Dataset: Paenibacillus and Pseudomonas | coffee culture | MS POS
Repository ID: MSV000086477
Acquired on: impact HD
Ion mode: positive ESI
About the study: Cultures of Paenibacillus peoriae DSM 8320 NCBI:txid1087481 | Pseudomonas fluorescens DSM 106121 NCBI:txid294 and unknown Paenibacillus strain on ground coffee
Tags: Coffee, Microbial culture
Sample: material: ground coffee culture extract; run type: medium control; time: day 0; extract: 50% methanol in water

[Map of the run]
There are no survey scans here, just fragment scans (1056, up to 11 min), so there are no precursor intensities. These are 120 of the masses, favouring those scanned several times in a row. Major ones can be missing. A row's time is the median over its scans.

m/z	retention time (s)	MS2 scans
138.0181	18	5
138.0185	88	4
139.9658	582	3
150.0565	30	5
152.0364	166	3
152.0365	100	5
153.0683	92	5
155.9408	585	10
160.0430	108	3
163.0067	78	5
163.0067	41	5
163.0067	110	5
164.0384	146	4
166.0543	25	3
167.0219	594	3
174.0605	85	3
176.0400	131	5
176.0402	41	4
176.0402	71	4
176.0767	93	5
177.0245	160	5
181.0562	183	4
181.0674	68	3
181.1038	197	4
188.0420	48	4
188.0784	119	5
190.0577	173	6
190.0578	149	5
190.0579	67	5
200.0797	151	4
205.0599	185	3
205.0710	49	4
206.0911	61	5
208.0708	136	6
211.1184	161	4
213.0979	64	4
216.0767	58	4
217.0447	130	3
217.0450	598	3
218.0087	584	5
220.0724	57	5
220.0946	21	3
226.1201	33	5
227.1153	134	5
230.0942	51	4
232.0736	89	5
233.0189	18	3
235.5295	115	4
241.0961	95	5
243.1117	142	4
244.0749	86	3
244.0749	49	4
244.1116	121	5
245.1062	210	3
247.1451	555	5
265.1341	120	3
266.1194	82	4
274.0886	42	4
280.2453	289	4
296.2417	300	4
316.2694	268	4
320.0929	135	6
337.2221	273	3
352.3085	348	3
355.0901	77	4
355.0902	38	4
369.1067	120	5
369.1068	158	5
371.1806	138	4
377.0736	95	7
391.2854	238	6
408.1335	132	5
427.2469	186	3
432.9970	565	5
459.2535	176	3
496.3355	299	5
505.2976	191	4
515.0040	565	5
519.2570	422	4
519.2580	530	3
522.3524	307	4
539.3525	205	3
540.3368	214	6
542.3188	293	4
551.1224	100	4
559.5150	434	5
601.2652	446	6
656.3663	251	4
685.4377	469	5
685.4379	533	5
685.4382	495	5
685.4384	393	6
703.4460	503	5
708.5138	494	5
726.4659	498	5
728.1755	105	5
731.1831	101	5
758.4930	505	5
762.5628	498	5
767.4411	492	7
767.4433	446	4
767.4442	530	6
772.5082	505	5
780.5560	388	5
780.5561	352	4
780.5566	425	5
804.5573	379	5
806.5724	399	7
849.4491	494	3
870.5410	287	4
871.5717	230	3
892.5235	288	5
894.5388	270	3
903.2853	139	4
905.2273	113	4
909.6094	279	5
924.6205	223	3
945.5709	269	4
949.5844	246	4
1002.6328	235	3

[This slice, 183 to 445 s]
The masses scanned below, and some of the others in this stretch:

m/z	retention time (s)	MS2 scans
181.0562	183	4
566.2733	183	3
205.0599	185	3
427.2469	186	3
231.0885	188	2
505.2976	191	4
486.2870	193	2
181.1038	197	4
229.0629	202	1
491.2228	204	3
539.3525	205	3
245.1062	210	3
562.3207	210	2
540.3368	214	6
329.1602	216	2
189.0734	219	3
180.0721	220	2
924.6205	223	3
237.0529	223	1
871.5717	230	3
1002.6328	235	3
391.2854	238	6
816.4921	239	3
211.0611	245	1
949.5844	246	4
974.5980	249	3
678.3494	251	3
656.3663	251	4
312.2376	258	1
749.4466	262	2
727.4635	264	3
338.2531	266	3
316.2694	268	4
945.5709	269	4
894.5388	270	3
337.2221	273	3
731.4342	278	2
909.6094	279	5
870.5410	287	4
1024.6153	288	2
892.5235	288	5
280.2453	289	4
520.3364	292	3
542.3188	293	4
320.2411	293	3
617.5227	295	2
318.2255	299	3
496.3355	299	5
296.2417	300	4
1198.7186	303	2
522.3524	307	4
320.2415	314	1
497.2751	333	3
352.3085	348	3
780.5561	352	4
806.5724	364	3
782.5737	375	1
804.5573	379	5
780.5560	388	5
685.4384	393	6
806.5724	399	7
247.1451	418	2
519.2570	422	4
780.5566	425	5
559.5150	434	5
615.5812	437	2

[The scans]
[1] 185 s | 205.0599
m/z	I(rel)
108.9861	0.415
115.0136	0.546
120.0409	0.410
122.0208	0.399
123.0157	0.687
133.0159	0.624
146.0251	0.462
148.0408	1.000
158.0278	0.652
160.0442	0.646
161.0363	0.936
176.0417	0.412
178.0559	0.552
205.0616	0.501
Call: Tentative composition C10H9N2O3+. The call may need more than this one scan. Some main peaks are unassigned, so the spectrum may be mixed.

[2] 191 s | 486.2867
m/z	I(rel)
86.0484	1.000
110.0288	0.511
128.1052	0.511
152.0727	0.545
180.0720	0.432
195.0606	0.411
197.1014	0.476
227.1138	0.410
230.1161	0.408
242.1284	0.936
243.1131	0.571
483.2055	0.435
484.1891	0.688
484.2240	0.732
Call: Formula: undetermined. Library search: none.

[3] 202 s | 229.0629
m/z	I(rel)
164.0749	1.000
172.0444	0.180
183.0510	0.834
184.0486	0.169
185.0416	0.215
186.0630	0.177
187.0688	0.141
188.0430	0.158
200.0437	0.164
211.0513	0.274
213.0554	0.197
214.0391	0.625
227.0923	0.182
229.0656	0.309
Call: Neutral losses: H2O to 211.0513. Tentative composition C12H9N2O3+. This scan alone may not settle the call. Some main peaks are unassigned, so the spectrum may be mixed.

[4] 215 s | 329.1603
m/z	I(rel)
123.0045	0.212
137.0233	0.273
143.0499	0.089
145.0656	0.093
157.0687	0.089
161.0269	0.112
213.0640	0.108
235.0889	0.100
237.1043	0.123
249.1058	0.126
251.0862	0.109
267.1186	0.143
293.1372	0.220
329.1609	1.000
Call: Neutral losses: 2 H2O to 293.1372. Formula: undetermined. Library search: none.

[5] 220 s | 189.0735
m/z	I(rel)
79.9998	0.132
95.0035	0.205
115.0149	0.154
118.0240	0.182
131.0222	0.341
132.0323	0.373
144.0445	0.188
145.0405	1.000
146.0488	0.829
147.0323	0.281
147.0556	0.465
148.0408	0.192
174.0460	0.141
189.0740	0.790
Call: Formula: undetermined. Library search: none.

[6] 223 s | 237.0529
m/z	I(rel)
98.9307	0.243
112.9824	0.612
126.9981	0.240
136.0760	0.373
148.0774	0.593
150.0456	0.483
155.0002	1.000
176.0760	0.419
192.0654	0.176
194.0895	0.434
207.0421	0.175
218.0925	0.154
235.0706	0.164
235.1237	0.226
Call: Neutral losses: CH2O to 207.0421. Formula: undetermined. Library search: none.

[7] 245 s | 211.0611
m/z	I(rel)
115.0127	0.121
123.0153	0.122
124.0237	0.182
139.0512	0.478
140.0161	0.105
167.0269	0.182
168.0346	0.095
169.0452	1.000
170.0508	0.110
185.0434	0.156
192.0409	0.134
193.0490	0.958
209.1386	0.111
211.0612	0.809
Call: Neutral losses: H2O to 193.0490. Formula: undetermined. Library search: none.

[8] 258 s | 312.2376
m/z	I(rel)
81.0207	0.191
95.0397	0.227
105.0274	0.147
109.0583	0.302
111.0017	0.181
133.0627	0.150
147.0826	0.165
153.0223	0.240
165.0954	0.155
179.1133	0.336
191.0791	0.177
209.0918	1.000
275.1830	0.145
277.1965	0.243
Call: Formula: undetermined. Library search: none.

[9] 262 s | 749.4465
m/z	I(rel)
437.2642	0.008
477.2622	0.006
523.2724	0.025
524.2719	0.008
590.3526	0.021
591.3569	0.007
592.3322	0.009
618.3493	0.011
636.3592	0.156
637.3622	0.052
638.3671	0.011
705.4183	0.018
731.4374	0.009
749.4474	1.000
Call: Tentative formulas, best first: C36H65N2O14+ 0.13. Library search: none.

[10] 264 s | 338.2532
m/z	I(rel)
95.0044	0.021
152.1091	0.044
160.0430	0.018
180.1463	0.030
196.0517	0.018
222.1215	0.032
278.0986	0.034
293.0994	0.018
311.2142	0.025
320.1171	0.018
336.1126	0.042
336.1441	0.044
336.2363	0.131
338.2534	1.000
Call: Tentative composition C20H36NOS+. This scan alone may not settle the call.

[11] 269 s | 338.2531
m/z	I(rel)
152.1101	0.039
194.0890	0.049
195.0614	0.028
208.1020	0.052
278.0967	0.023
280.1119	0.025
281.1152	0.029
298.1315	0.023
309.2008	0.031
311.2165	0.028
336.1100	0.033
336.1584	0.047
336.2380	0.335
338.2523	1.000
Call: Tentative composition C20H36NOS+. This scan alone may not settle the call.

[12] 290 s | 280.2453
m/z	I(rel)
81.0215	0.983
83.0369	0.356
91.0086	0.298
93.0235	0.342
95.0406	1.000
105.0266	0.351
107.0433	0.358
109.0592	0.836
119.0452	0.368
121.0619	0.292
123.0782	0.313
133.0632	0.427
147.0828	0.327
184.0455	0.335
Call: Formula: undetermined. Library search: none.

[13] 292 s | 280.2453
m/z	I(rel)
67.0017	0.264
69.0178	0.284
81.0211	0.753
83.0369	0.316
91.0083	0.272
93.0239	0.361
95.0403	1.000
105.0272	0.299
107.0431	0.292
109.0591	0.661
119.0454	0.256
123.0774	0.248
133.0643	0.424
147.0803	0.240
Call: Formula: undetermined. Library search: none.

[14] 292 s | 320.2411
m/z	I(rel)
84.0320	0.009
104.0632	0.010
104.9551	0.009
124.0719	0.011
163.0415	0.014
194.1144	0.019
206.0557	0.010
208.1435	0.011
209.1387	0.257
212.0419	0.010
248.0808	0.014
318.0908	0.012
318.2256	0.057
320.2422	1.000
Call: Formula: undetermined. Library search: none.

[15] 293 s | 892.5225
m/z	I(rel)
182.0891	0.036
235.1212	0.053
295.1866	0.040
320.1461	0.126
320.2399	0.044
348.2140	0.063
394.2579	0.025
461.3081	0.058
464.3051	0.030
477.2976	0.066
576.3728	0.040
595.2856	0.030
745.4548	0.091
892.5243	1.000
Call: Formula: undetermined. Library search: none.

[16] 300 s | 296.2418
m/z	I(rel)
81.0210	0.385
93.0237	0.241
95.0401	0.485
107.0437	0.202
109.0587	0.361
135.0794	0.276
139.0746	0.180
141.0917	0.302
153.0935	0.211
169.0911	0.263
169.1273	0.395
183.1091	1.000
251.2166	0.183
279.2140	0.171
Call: Neutral losses: NH3 to 279.2140. Formula: undetermined. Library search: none.

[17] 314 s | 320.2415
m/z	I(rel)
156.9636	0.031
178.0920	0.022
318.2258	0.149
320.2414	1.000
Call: Tentative composition C20H34NS+.

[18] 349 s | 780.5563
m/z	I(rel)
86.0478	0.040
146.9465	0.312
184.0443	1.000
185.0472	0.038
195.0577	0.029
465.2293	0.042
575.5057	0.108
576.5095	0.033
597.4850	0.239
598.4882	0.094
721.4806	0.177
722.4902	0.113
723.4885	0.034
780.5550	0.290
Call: Neutral losses: C3H9N to 721.4806. Tentative composition C42H80NNaO8P+.

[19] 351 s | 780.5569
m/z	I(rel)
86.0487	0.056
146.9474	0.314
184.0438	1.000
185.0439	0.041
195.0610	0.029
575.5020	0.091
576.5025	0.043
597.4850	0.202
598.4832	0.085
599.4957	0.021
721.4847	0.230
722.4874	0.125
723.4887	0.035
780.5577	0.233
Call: Tentatively the lipid PC 34:2 (C42H80NO8P, [M+Na]+). (p = 0.50)

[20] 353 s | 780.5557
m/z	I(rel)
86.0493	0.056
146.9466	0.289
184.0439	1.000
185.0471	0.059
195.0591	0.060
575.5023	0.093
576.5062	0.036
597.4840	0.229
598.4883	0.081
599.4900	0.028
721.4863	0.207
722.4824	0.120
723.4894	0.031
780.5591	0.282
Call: Tentatively the lipid PC 34:2 (C42H80NO8P, [M+Na]+). (p = 0.50)

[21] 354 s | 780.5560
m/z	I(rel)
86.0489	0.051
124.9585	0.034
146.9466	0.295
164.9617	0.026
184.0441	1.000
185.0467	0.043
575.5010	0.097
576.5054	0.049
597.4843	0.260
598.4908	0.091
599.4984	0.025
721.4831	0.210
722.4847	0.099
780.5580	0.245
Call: Neutral losses: C3H9N to 721.4831. Tentative composition C42H80NNaO8P+.

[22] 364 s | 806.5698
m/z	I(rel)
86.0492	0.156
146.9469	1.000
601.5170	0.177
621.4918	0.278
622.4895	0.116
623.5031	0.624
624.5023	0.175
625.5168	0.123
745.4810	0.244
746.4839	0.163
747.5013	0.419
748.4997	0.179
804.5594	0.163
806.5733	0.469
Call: Likely the lipid PC 38:6 (C46H80NO8P, [M+H]+). (p = 0.71)

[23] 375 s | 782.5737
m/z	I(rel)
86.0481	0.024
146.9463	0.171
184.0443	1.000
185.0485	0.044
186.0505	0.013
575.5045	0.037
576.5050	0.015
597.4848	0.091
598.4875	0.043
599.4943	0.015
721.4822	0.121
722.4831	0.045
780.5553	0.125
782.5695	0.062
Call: Tentative composition C44H81NO8P+. This ion alone may not settle the call.

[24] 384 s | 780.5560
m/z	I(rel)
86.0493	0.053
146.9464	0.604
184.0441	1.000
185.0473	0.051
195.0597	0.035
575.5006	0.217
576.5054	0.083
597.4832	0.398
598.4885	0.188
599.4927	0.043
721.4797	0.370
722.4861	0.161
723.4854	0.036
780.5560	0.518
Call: Neutral losses: C3H9N to 721.4797. Tentative composition C42H80NNaO8P+. (p = 0.59) Class: Glycerophospholipids.

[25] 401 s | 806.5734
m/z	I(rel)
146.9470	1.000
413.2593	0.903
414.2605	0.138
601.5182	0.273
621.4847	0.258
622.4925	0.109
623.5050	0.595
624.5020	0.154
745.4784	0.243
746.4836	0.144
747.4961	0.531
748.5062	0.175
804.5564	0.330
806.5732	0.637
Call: Neutral losses: C3H9N to 747.4961. Tentative composition C46H81NO8P+. (p = 0.72)

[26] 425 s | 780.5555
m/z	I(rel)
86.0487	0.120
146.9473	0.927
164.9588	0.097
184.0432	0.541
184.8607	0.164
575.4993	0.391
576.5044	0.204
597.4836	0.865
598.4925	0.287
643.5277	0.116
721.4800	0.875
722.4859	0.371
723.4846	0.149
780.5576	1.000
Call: Neutral losses: C3H9N to 721.4800. Tentative composition C42H80NNaO8P+. (p = 0.59) Class: Glycerophospholipids.

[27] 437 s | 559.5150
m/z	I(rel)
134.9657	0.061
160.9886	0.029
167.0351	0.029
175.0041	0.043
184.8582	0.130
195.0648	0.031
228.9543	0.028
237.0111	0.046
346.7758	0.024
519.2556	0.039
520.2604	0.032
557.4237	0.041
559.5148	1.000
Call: Likely inorganic or metal-containing ion. This scan alone may not settle the call. (p = 0.76)

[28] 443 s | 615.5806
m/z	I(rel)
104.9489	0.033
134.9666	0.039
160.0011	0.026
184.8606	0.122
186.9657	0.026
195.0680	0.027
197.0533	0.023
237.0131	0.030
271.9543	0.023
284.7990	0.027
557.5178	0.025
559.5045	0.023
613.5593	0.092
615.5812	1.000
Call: Likely inorganic or metal-containing ion. This scan alone may not settle the call. (p = 0.71)

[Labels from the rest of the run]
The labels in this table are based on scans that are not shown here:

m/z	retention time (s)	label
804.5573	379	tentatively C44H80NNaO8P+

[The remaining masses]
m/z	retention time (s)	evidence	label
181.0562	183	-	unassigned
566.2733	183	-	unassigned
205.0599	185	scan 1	tentatively C10H9N2O3+ (the spectrum may be mixed)
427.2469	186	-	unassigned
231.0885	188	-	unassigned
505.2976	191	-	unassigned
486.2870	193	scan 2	unassigned
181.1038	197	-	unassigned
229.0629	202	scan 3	tentatively C12H9N2O3+ (the spectrum may be mixed)
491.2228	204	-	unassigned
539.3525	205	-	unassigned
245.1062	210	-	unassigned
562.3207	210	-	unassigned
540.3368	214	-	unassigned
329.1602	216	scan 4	unassigned
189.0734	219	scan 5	unassigned
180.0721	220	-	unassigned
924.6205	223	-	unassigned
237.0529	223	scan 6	unassigned
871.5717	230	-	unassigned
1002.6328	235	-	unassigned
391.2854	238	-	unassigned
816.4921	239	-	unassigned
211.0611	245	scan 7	unassigned
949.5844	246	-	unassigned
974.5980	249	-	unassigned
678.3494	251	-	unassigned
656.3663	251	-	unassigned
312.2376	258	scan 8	unassigned
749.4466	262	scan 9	unassigned
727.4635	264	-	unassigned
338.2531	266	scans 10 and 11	tentatively C20H36NOS+
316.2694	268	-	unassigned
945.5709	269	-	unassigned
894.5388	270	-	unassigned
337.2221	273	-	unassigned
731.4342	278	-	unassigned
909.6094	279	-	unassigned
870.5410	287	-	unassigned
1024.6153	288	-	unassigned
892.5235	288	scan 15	unassigned
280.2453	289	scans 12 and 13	unassigned
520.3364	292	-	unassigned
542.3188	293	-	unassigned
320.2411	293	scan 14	unassigned
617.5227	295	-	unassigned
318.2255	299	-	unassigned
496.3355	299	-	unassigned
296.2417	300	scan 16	unassigned
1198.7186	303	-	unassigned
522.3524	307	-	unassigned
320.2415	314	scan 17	tentatively C20H34NS+
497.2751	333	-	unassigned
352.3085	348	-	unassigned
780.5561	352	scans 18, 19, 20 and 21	tentatively PC 34:2, C42H80NO8P [M+Na]+
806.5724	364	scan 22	likely PC 38:6, C46H80NO8P [M+H]+
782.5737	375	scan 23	tentatively C44H81NO8P+
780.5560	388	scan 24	tentatively C42H80NNaO8P+
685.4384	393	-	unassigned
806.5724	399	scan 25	tentatively C46H81NO8P+
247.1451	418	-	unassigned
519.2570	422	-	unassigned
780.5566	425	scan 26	tentatively C42H80NNaO8P+
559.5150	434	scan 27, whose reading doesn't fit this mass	unassigned
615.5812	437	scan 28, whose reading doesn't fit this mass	unassigned